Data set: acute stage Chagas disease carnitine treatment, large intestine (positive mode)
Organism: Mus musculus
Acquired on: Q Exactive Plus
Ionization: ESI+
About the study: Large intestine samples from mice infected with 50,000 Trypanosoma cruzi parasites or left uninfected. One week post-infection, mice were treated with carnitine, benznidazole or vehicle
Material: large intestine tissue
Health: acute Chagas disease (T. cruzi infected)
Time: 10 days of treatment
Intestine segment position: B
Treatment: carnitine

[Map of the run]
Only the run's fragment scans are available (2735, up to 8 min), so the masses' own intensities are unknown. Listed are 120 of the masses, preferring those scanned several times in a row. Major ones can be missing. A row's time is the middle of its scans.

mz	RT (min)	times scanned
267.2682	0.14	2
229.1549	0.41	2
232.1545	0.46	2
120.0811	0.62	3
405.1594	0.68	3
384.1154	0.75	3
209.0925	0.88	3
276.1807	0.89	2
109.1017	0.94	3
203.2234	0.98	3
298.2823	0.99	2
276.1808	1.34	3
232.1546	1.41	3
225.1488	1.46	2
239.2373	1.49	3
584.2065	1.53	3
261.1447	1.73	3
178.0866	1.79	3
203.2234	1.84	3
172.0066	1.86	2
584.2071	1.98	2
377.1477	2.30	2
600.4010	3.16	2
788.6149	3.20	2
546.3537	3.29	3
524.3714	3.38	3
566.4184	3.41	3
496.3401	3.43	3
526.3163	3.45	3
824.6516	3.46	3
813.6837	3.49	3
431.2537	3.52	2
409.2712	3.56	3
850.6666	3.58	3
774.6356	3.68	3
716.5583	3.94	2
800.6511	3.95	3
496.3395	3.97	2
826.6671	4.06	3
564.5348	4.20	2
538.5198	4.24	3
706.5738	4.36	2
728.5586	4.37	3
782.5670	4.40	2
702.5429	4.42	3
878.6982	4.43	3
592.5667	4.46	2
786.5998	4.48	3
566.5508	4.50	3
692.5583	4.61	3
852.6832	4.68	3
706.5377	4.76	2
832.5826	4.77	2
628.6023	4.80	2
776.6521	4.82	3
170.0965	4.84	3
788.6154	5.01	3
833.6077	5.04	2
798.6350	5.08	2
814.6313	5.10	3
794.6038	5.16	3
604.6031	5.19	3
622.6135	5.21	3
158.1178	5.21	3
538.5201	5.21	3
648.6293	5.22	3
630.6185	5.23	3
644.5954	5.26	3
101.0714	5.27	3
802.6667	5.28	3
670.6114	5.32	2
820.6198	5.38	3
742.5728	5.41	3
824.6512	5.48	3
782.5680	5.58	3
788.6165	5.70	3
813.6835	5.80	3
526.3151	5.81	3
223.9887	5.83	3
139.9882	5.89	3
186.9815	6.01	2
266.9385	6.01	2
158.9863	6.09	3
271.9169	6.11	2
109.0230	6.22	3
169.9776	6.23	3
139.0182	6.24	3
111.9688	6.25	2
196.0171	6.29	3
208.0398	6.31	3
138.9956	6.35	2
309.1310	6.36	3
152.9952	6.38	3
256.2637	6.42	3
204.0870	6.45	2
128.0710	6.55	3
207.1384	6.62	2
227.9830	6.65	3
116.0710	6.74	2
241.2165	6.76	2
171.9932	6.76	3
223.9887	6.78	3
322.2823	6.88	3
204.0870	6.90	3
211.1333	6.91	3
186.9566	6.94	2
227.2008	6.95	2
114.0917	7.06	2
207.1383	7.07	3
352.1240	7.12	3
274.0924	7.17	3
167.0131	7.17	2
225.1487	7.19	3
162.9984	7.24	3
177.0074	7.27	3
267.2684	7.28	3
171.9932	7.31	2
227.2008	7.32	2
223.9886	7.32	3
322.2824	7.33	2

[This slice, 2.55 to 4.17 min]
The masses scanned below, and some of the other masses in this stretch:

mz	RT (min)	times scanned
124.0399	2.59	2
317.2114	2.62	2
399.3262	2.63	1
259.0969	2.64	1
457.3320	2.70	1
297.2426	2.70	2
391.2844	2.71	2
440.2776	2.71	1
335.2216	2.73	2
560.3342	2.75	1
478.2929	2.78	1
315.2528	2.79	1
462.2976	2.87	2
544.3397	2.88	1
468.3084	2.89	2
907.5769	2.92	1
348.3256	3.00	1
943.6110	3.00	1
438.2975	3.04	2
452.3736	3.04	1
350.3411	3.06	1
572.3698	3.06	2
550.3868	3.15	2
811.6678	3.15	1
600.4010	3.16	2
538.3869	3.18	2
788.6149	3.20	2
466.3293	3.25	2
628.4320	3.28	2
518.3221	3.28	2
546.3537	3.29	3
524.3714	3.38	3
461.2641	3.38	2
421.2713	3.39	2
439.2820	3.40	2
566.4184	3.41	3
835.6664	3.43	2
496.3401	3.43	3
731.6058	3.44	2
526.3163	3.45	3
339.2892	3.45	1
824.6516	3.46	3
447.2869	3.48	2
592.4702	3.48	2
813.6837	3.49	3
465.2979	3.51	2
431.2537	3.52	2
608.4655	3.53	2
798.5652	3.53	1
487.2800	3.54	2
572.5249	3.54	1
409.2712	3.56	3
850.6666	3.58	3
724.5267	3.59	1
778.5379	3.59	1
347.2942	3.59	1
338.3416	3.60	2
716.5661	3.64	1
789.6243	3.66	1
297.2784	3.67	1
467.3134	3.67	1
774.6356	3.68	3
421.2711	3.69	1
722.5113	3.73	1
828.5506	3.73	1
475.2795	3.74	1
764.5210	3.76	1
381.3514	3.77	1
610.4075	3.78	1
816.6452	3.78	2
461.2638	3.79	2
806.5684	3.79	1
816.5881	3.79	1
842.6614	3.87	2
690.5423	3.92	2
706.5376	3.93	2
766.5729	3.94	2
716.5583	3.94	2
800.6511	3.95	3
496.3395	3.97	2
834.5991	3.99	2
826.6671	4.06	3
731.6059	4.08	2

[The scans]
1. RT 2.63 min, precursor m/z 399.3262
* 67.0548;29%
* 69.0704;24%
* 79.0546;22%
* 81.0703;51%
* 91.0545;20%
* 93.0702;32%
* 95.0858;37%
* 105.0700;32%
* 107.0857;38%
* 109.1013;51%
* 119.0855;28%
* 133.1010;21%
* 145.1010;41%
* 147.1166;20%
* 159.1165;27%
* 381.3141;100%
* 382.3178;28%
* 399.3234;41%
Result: Formula only (level 4): ion C27H43O2+; adduct uncertain.
Peaks:
67.0548: C5H7+
69.0704: C5H9+
79.0546: C6H7+
81.0703: C6H9+
91.0545: C7H7+
93.0702: C7H9+
95.0858: C7H11+
105.0700: C8H9+
107.0857: C8H11+
109.1013: C8H13+
119.0855: C9H11+
133.1010: C10H13+
145.1010: C11H13+
147.1166: C11H15+
159.1165: C12H15+
381.3141: C27H41O+ loss of H2O
399.3234: precursor

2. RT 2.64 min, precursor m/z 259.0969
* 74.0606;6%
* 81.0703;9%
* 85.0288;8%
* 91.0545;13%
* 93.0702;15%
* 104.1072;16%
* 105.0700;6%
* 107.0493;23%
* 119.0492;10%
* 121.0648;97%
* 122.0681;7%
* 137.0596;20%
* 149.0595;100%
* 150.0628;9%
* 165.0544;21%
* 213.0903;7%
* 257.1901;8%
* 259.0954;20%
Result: Ion formula C15H15O4+; adduct and structure open. (p = 1.00). Likely class: Stilbenes.
Peaks:
81.0703: C6H9+
85.0288: C4H5O2+
91.0545: C7H7+
93.0702: C7H9+
105.0700: C8H9+
107.0493: C7H7O+
119.0492: C8H7O+
121.0648: C8H9O+
137.0596: C8H9O2+
149.0595: C9H9O2+
165.0544: C9H9O3+ loss of C6H6O
213.0903: C14H13O2+ loss of CH2O2
259.0954: precursor

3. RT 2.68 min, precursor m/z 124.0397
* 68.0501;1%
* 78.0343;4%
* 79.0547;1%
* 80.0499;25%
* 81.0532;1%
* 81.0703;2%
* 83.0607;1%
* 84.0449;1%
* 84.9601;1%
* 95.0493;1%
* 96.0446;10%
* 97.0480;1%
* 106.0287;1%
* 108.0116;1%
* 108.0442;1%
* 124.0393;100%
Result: Ion formula C6H6NO2+; adduct and structure open. (p = 1.00). Likely class: Pyridines and derivatives.
Peaks:
78.0343: C5H4N+ loss of CH2O2
80.0499: C5H6N+ loss of CO2
96.0446: C5H6NO+ loss of CO
106.0287: C6H4NO+ loss of H2O
124.0393: precursor

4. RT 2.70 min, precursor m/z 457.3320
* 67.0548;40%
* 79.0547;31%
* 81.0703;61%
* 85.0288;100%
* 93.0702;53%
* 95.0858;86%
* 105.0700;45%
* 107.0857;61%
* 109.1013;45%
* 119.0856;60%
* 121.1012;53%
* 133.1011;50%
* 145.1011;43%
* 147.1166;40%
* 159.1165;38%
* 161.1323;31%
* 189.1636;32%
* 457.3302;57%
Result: Formula only (level 4): ion C29H45O4+; adduct uncertain.
Peaks:
67.0548: C5H7+
79.0547: C6H7+
81.0703: C6H9+
85.0288: C4H5O2+
93.0702: C7H9+
95.0858: C7H11+
105.0700: C8H9+
107.0857: C8H11+
109.1013: C8H13+
119.0856: C9H11+
121.1012: C9H13+
133.1011: C10H13+
145.1011: C11H13+
147.1166: C11H15+
159.1165: C12H15+
161.1323: C12H17+
189.1636: C14H21+
457.3302: precursor

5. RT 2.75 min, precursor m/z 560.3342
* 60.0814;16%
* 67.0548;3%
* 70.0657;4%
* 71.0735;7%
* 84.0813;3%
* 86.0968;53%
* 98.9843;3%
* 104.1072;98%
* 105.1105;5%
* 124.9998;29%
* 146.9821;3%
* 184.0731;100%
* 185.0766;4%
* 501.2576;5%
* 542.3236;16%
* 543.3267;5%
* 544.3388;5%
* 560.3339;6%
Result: Ion formula C26H52NNaO8P+; adduct and structure open. (p = 0.96). Likely class: Glycerophospholipids. Another ion of the same compound would help confirm this.
Peaks:
60.0814: C3H10N+
86.0968: C5H12N+
104.1072: C5H14NO+
501.2576: C23H43NaO8P+ loss of C3H9N
542.3236: C26H50NNaO7P+ loss of H2O
560.3339: precursor

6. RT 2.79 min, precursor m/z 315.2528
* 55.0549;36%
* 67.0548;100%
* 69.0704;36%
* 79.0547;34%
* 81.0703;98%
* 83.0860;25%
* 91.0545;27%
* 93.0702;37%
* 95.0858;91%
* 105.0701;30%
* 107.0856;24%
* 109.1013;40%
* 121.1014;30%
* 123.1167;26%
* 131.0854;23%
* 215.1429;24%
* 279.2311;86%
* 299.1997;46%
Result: C18H35O4+; most likely C18H34O4 as [M+H]+. No structure assigned. (p = 0.93). Likely class: Fatty Acyls.
Peaks:
55.0549: C4H7+
67.0548: C5H7+
69.0704: C5H9+
79.0547: C6H7+
81.0703: C6H9+
83.0860: C6H11+
91.0545: C7H7+
93.0702: C7H9+
95.0858: C7H11+
105.0701: C8H9+
107.0856: C8H11+
109.1013: C8H13+
121.1014: C9H13+
123.1167: C9H15+
131.0854: C10H11+
279.2311: C18H31O2+ loss of 2 H2O

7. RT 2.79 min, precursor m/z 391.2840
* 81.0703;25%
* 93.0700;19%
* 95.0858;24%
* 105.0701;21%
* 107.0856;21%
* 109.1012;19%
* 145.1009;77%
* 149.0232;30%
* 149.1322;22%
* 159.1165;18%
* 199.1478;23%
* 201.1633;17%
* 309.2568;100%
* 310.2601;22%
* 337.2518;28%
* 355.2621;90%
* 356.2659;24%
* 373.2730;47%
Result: C24H38O4, seen as [M+H]+. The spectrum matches 12-Ketolithocholic acid, CC(CCC(=O)O)C1CCC2C3CCC4CC(O)CCC4(C)C3CC(=O)C12C (MSI level 2). Class: Lipids and lipid-like molecules > Steroids and steroid derivatives.
Peaks:
81.0703: C6H9+
93.0700: C7H9+
95.0858: C7H11+
105.0701: C8H9+
107.0856: C8H11+
109.1012: C8H13+
145.1009: C11H13+
149.1322: C11H17+
159.1165: C12H15+
199.1478: C15H19+
201.1633: C15H21+
309.2568: C23H33+
337.2518: C24H33O+ loss of 3 H2O
355.2621: C24H35O2+ loss of 2 H2O
373.2730: C24H37O3+ loss of H2O

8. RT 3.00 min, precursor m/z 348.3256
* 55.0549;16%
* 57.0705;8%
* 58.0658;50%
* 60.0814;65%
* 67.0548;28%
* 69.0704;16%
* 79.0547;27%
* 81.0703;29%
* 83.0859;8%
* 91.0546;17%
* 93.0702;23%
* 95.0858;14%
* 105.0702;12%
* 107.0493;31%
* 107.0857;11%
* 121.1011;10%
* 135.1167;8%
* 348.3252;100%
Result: Precursor ion composition C23H42NO+; no structure assigned.
Peaks:
55.0549: C4H7+
57.0705: C4H9+
58.0658: C3H8N+
60.0814: C3H10N+
67.0548: C5H7+
69.0704: C5H9+
79.0547: C6H7+
81.0703: C6H9+
83.0859: C6H11+
91.0546: C7H7+
93.0702: C7H9+
95.0858: C7H11+
105.0702: C8H9+
107.0493: C7H7O+
107.0857: C8H11+
121.1011: C9H13+
135.1167: C10H15+
348.3252: precursor

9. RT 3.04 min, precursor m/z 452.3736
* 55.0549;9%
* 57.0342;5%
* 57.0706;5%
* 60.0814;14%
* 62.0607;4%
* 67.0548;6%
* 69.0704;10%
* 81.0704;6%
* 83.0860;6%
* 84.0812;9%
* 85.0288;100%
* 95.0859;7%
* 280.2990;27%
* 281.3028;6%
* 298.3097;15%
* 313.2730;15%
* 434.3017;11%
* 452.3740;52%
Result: Ion formula C27H50NO4+; adduct and structure open. (p = 1.00). Likely class: Fatty Acyls.
Peaks:
55.0549: C4H7+
57.0342: C3H5O+
57.0706: C4H9+
60.0814: C3H10N+
62.0607: C2H8NO+
67.0548: C5H7+
69.0704: C5H9+
81.0704: C6H9+
83.0860: C6H11+
84.0812: C5H10N+
85.0288: C4H5O2+
95.0859: C7H11+
280.2990: C19H38N+
298.3097: C19H40NO+
313.2730: C19H37O3+
452.3740: precursor

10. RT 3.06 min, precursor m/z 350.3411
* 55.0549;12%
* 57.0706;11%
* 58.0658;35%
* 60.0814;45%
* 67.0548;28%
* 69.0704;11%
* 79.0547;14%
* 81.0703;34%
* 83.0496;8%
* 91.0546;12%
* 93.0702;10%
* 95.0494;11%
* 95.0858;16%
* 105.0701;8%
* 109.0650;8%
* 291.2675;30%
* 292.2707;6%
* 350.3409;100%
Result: Tentative composition C23H44NO+. (p = 0.58).
Peaks:
55.0549: C4H7+
57.0706: C4H9+
58.0658: C3H8N+
60.0814: C3H10N+
67.0548: C5H7+
69.0704: C5H9+
79.0547: C6H7+
81.0703: C6H9+
83.0496: C5H7O+
91.0546: C7H7+
93.0702: C7H9+
95.0494: C6H7O+
95.0858: C7H11+
105.0701: C8H9+
109.0650: C7H9O+
291.2675: C20H35O+ loss of C3H9N
350.3409: precursor

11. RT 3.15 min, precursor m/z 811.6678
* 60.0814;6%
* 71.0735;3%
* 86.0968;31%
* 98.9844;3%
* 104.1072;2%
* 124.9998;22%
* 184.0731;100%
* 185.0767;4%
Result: [M+H]+ of SM 42:3;O2, C47H91N2O6P (rule-based lipid annotation).
Peaks:
60.0814: C3H10N+
86.0968: C5H12N+
124.9998: C2H6O4P+
184.0731: C5H15NO4P+

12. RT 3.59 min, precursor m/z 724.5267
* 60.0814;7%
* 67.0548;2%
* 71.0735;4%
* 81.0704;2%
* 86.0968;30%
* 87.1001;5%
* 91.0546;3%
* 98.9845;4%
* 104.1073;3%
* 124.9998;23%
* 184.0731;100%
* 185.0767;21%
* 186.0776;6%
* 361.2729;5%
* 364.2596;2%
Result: Tentative composition C41H75NO7P+. (p = 0.69).
Peaks:
60.0814: C3H10N+
86.0968: C5H12N+
124.9998: C2H6O4P+
184.0731: C5H15NO4P+
361.2729: C23H37O3+

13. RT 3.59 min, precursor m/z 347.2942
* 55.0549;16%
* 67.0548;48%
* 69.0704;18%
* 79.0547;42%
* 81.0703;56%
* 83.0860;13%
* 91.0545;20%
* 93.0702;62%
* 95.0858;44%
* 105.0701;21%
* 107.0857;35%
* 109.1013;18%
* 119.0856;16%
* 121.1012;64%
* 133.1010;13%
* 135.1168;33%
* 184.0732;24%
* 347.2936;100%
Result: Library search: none. Formula: undetermined. Low-mass fragments fit 135.1168 C10H15+, 133.1010 C10H13+, 121.1012 C9H13+, 119.0856 C9H11+, 109.1013 C8H13+, 107.0857 C8H11+, 105.0701 C8H9+, 95.0858 C7H11+, 93.0702 C7H9+, 91.0545 C7H7+, 83.0860 C6H11+, 81.0703 C6H9+, 79.0547 C6H7+, 69.0704 C5H9+, 67.0548 C5H7+, 55.0549 C4H7+.

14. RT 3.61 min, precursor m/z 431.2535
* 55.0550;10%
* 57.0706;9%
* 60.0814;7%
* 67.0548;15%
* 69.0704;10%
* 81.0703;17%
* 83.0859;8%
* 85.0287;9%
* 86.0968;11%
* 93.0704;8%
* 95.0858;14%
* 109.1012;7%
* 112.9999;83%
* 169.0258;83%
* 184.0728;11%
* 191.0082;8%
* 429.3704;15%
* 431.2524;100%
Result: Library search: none. Formula: undetermined. Low-mass fragments fit 109.1012 C8H13+, 95.0858 C7H11+, 93.0704 C7H9+, 86.0968 C5H12N+, 85.0287 C4H5O2+, 83.0859 C6H11+, 81.0703 C6H9+, 69.0704 C5H9+, 67.0548 C5H7+, 60.0814 C3H10N+, 57.0706 C4H9+, 55.0550 C4H7+.

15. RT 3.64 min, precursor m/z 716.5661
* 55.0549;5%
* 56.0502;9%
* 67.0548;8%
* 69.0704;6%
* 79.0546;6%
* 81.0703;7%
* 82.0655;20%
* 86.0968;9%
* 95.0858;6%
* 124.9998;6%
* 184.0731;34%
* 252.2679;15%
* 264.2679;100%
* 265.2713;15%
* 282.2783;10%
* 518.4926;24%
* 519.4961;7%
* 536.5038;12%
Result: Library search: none. Formula: undetermined. Mass differences fit C6H12O6 to 536.5038. Low-mass fragments fit 95.0858 C7H11+, 86.0968 C5H12N+, 82.0655 C5H8N+, 81.0703 C6H9+, 79.0546 C6H7+, 69.0704 C5H9+, 67.0548 C5H7+, 56.0502 C3H6N+, 55.0549 C4H7+.

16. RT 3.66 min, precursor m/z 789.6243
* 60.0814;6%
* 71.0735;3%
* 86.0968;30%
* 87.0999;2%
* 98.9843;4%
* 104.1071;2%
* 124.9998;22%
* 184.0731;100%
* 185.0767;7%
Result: A weak lead: PC 36:1, C44H86NO8P, [M+H]+. The selected precursor is its M+1 isotope peak. (p = 0.53)

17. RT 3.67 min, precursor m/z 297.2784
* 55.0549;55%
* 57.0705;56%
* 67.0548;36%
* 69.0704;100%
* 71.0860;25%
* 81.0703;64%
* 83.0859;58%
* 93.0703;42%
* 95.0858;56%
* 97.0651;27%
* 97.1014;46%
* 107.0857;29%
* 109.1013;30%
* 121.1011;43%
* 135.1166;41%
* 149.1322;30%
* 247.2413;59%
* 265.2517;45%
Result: A weak lead: FA 18:1 methyl ester, C19H36O2, [M+H]+. (p = 0.65).
Peaks:
55.0549: C4H7+
57.0705: C4H9+
67.0548: C5H7+
69.0704: C5H9+
71.0860: C5H11+
81.0703: C6H9+
83.0859: C6H11+
93.0703: C7H9+
95.0858: C7H11+
97.0651: C6H9O+
97.1014: C7H13+
107.0857: C8H11+
109.1013: C8H13+
121.1011: C9H13+
135.1166: C10H15+
149.1322: C11H17+
247.2413: C18H31+
265.2517: C18H33O+ loss of CH4O

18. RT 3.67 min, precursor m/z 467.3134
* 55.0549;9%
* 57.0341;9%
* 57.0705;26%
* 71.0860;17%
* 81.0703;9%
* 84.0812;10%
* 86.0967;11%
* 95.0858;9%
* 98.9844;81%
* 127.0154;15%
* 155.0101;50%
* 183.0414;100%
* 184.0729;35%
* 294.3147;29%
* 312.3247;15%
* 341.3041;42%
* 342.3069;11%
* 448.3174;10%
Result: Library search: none. Formula: undetermined. Low-mass fragments fit 95.0858 C7H11+, 86.0967 C5H12N+, 84.0812 C5H10N+, 81.0703 C6H9+, 71.0860 C5H11+, 57.0705 C4H9+, 57.0341 C3H5O+, 55.0549 C4H7+.

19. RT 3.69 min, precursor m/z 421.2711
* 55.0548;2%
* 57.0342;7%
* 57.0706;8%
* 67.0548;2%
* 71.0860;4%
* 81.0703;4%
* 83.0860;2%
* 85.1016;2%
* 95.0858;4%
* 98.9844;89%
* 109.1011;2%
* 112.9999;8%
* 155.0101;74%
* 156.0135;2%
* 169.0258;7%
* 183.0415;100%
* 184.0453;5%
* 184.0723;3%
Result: Tentative composition C21H42O6P+. (p = 0.58).
Peaks:
57.0342: C3H5O+
57.0706: C4H9+
95.0858: C7H11+
98.9844: H4O4P+
112.9999: CH6O4P+
155.0101: C3H8O5P+
169.0258: C4H10O5P+
183.0415: C5H12O5P+

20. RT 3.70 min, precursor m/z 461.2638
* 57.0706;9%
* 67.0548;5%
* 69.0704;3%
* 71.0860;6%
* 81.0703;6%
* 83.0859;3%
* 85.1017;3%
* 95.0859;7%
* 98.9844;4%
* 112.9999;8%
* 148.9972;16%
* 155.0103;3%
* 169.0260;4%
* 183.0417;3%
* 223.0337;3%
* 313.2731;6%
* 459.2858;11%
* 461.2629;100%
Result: C21H43NaO7P+; most likely C21H43O7P as [M+Na]+. No structure assigned. (p = 0.94). Likely class: Glycerophospholipids.
Peaks:
57.0706: C4H9+
67.0548: C5H7+
69.0704: C5H9+
71.0860: C5H11+
81.0703: C6H9+
83.0859: C6H11+
85.1017: C6H13+
95.0859: C7H11+
148.9972: C2H7NaO4P+
223.0337: C5H13NaO6P+
313.2731: C19H37O3+
461.2629: precursor

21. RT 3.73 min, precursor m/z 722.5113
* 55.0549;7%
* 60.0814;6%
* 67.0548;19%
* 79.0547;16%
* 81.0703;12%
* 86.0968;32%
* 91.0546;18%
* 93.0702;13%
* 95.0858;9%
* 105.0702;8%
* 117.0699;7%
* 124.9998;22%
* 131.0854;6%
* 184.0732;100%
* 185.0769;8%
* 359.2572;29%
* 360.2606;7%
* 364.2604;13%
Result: Tentative composition C41H73NO7P+. (p = 0.87). Likely class: Glycerophospholipids.
Peaks:
55.0549: C4H7+
60.0814: C3H10N+
67.0548: C5H7+
79.0547: C6H7+
81.0703: C6H9+
86.0968: C5H12N+
91.0546: C7H7+
93.0702: C7H9+
95.0858: C7H11+
105.0702: C8H9+
117.0699: C9H9+
124.9998: C2H6O4P+
131.0854: C10H11+
184.0732: C5H15NO4P+
359.2572: C23H35O3+
364.2604: C18H39NO4P+

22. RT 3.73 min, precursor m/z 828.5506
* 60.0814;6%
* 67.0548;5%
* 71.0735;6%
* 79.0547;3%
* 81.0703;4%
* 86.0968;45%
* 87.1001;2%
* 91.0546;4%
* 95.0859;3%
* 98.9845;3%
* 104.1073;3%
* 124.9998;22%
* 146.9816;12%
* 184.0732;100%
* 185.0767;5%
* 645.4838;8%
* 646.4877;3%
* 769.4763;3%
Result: Tentative composition C46H80NNaO8P+. (p = 0.85). Likely class: Glycerophospholipids.
Peaks:
60.0814: C3H10N+
67.0548: C5H7+
81.0703: C6H9+
86.0968: C5H12N+
146.9816: C2H5NaO4P+

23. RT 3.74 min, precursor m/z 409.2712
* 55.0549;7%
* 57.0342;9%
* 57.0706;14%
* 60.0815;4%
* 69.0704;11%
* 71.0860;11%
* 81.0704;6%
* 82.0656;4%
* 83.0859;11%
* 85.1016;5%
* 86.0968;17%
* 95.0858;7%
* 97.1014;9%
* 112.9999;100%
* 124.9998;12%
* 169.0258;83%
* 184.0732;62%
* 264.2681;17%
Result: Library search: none. Formula: undetermined. Low-mass fragments fit 97.1014 C7H13+, 95.0858 C7H11+, 86.0968 C5H12N+, 83.0859 C6H11+, 81.0704 C6H9+, 71.0860 C5H11+, 69.0704 C5H9+, 57.0706 C4H9+, 57.0342 C3H5O+, 55.0549 C4H7+.

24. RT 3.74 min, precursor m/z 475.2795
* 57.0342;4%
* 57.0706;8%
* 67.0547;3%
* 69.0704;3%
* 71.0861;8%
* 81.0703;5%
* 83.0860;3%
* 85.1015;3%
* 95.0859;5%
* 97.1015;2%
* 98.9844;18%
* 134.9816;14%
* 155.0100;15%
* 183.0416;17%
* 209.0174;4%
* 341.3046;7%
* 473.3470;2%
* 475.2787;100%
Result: [M+Na]+ of C22H45O7P; a weak lead is CCCCCCCCCCCCCCCCCC(=O)OCC(O)COP(=O)(O)OC or something close to it. (p = 0.59). Likely class: Glycerophospholipids.
Peaks:
57.0342: C3H5O+
57.0706: C4H9+
67.0547: C5H7+
69.0704: C5H9+
71.0861: C5H11+
81.0703: C6H9+
83.0860: C6H11+
85.1015: C6H13+
95.0859: C7H11+
97.1015: C7H13+
134.9816: CH5NaO4P+
341.3046: C21H41O3+
475.2787: precursor

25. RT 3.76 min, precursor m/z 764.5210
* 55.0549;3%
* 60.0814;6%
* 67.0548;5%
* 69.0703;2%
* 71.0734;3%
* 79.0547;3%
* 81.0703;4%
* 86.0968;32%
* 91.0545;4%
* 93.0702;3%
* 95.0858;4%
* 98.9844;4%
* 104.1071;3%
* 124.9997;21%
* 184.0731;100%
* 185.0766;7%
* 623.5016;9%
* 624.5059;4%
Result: Tentative composition C43H75NO8P+. (p = 0.76). Likely class: Glycerophospholipids.
Peaks:
60.0814: C3H10N+
67.0548: C5H7+
81.0703: C6H9+
86.0968: C5H12N+
91.0545: C7H7+
95.0858: C7H11+
98.9844: H4O4P+
124.9997: C2H6O4P+
184.0731: C5H15NO4P+

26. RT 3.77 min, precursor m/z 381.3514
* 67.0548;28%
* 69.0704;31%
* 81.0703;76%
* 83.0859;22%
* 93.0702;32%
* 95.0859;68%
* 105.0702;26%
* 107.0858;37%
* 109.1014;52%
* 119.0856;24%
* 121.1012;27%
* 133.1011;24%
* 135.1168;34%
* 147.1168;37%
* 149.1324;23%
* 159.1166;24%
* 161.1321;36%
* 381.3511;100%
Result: C28H45+; most likely C28H46O as [M+H-H2O]+. No structure assigned. (p = 0.72).
Possible structures for C28H46O [M+H-H2O]+ (probability):
0.12 24-Methylenecholesterol, C=C(CCC(C)C1CCC2C3CC=C4CC(O)CCC4(C)C3CCC12C)C(C)C
0.88 something else
Peaks:
67.0548: C5H7+
69.0704: C5H9+
81.0703: C6H9+
83.0859: C6H11+
93.0702: C7H9+
95.0859: C7H11+
105.0702: C8H9+
107.0858: C8H11+
109.1014: C8H13+
119.0856: C9H11+
121.1012: C9H13+
133.1011: C10H13+
135.1168: C10H15+
147.1168: C11H15+
149.1324: C11H17+
159.1166: C12H15+
161.1321: C12H17+
381.3511: precursor

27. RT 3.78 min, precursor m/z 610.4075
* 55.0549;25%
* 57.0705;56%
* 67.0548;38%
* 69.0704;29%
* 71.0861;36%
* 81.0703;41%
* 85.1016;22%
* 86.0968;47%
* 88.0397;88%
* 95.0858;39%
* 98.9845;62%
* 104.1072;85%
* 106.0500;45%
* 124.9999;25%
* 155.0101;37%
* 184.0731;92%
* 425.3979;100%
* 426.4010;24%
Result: Likely the lipid LPS 24:0 (C30H60NO9P, [M+H]+). (p = 0.90).
Peaks:
55.0549: C4H7+
57.0705: C4H9+
67.0548: C5H7+
69.0704: C5H9+
71.0861: C5H11+
81.0703: C6H9+
85.1016: C6H13+
86.0968: C5H12N+
88.0397: C3H6NO2+
95.0858: C7H11+
98.9845: H4O4P+
104.1072: C5H14NO+
106.0500: C3H8NO3+
124.9999: C2H6O4P+
155.0101: C3H8O5P+
184.0731: C5H15NO4P+
425.3979: C27H53O3+

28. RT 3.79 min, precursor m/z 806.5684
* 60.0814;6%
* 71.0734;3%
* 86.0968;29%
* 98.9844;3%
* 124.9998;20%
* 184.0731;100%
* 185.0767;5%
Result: PC 38:6, C46H80NO8P, [M+H]+; phosphatidylcholine by its class-specific fragments. Sum composition; the individual chains are not resolved.
Peaks:
60.0814: C3H10N+
86.0968: C5H12N+
124.9998: C2H6O4P+
184.0731: C5H15NO4P+

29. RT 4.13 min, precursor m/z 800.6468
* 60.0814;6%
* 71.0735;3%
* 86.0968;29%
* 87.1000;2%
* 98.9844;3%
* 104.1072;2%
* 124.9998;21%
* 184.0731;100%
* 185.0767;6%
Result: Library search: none. Formula: undetermined. Low-mass fragments fit 86.0968 C5H12N+, 60.0814 C3H10N+.

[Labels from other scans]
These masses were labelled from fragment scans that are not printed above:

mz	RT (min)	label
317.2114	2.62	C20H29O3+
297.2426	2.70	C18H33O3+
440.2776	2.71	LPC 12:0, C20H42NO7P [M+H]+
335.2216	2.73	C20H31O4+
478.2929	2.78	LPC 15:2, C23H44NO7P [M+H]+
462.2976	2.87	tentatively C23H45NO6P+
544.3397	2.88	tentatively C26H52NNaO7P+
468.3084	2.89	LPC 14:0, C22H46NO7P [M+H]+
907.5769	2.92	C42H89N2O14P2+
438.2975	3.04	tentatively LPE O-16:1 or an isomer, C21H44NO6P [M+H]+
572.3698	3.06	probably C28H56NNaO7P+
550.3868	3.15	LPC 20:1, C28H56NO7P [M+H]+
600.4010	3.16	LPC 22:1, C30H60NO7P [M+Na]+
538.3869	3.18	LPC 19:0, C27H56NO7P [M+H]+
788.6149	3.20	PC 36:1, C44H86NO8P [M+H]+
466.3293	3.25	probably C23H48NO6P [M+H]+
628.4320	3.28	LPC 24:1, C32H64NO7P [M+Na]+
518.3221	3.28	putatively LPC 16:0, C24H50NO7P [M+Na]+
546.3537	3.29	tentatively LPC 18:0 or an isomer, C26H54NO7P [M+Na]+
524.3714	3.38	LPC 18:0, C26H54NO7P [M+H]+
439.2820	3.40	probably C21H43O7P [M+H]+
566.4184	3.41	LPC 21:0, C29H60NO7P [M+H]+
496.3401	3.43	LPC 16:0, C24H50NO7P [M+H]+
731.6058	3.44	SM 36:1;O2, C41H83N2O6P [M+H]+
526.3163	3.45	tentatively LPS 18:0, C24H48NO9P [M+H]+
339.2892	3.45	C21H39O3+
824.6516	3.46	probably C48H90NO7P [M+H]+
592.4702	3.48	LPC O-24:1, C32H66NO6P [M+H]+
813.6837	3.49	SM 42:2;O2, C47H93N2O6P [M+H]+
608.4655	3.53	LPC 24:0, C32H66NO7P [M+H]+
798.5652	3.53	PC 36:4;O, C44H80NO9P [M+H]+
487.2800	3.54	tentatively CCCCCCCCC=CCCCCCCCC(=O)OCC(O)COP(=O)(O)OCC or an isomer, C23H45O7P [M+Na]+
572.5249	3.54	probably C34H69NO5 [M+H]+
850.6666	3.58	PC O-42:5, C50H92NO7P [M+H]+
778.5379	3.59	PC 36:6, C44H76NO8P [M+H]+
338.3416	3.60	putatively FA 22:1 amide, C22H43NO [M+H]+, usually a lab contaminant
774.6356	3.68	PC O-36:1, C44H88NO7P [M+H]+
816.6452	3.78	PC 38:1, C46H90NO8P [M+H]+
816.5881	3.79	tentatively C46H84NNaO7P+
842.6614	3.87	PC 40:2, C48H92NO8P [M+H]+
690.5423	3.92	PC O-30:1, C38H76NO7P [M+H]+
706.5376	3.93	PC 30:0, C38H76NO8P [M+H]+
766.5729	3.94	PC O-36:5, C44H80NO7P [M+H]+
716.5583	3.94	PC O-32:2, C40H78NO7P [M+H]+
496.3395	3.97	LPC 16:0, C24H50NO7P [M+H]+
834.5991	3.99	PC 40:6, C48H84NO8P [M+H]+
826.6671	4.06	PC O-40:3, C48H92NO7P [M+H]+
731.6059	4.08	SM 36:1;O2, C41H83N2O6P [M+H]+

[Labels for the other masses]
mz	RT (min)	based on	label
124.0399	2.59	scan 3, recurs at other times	C6H6NO2+ (perhaps background, or a peak's tail)
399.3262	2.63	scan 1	C27H43O2+
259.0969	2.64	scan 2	C15H15O4+
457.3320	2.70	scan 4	C29H45O4+
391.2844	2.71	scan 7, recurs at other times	putatively 12-Ketolithocholic acid, C24H38O4 [M+H]+ (perhaps background, or a peak's tail)
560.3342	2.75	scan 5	probably C26H52NNaO8P+
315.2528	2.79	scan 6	probably C18H34O4 [M+H]+
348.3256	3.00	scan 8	C23H42NO+
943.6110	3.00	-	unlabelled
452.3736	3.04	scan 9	C27H50NO4+
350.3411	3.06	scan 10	tentatively C23H44NO+
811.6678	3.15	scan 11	SM 42:3;O2, C47H91N2O6P [M+H]+
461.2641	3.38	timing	probably [M+Na]+ of the molecule that gives 439.2820 (C21H43O7P)
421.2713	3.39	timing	probably [M+H-H2O]+ of the molecule that gives 439.2820 (C21H43O7P)
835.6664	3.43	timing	probably [M+Na]+ of the molecule that gives 813.6837 (SM 42:2;O2)
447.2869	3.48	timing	probably [M+H-H2O]+ of the molecule that gives 487.2800 (tentatively CCCCCCCCC=CCCCCCCCC(=O)OCC(O)COP(=O)(O)OCC or an isomer)
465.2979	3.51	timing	probably [M+H]+ of the molecule that gives 487.2800 (tentatively CCCCCCCCC=CCCCCCCCC(=O)OCC(O)COP(=O)(O)OCC or an isomer)
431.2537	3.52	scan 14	unlabelled
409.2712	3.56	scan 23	unlabelled
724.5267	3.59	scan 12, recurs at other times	tentatively C41H75NO7P+ (perhaps background, or a peak's tail)
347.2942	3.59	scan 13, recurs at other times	unlabelled (perhaps background, or a peak's tail)
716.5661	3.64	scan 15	unlabelled
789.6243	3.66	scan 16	perhaps an isotope peak of C44H87NO8P+
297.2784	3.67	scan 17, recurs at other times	tentatively FA 18:1 methyl ester, C19H36O2 [M+H]+ (perhaps background, or a peak's tail)
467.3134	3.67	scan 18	unlabelled
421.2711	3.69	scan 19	tentatively C21H42O6P+
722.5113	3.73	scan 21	tentatively C41H73NO7P+
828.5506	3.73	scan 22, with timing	probably [M+Na]+ of the molecule that gives 806.5684 (PC 38:6)
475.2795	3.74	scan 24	tentatively CCCCCCCCCCCCCCCCCC(=O)OCC(O)COP(=O)(O)OC or an isomer, C22H45O7P [M+Na]+
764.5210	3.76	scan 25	tentatively C43H75NO8P+
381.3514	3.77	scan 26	probably C28H46O [M+H-H2O]+
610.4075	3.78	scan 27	likely LPS 24:0, C30H60NO9P [M+H]+
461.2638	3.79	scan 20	probably C21H43O7P [M+Na]+
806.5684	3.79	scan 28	PC 38:6, C46H80NO8P [M+H]+
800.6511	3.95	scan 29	unlabelled

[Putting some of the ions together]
- At 3.40 min, 3 masses probably come from one molecule, C21H43O7P: 439.2820 [M+H]+, 461.2641 [M+Na]+ and 421.2713 [M+H-H2O]+.
- At 3.49 min, 2 masses probably come from one molecule, SM 42:2;O2 (C47H93N2O6P): 813.6837 [M+H]+ and 835.6664 [M+Na]+.
- At 3.54 min, 3 masses probably come from one molecule, tentatively CCCCCCCCC=CCCCCCCCC(=O)OCC(O)COP(=O)(O)OCC or an isomer (C23H45O7P): 487.2800 [M+Na]+, 465.2979 [M+H]+ and 447.2869 [M+H-H2O]+.
- At 3.79 min, 2 masses probably come from one molecule, PC 38:6 (C46H80NO8P): 806.5684 [M+H]+ and 828.5506 [M+Na]+.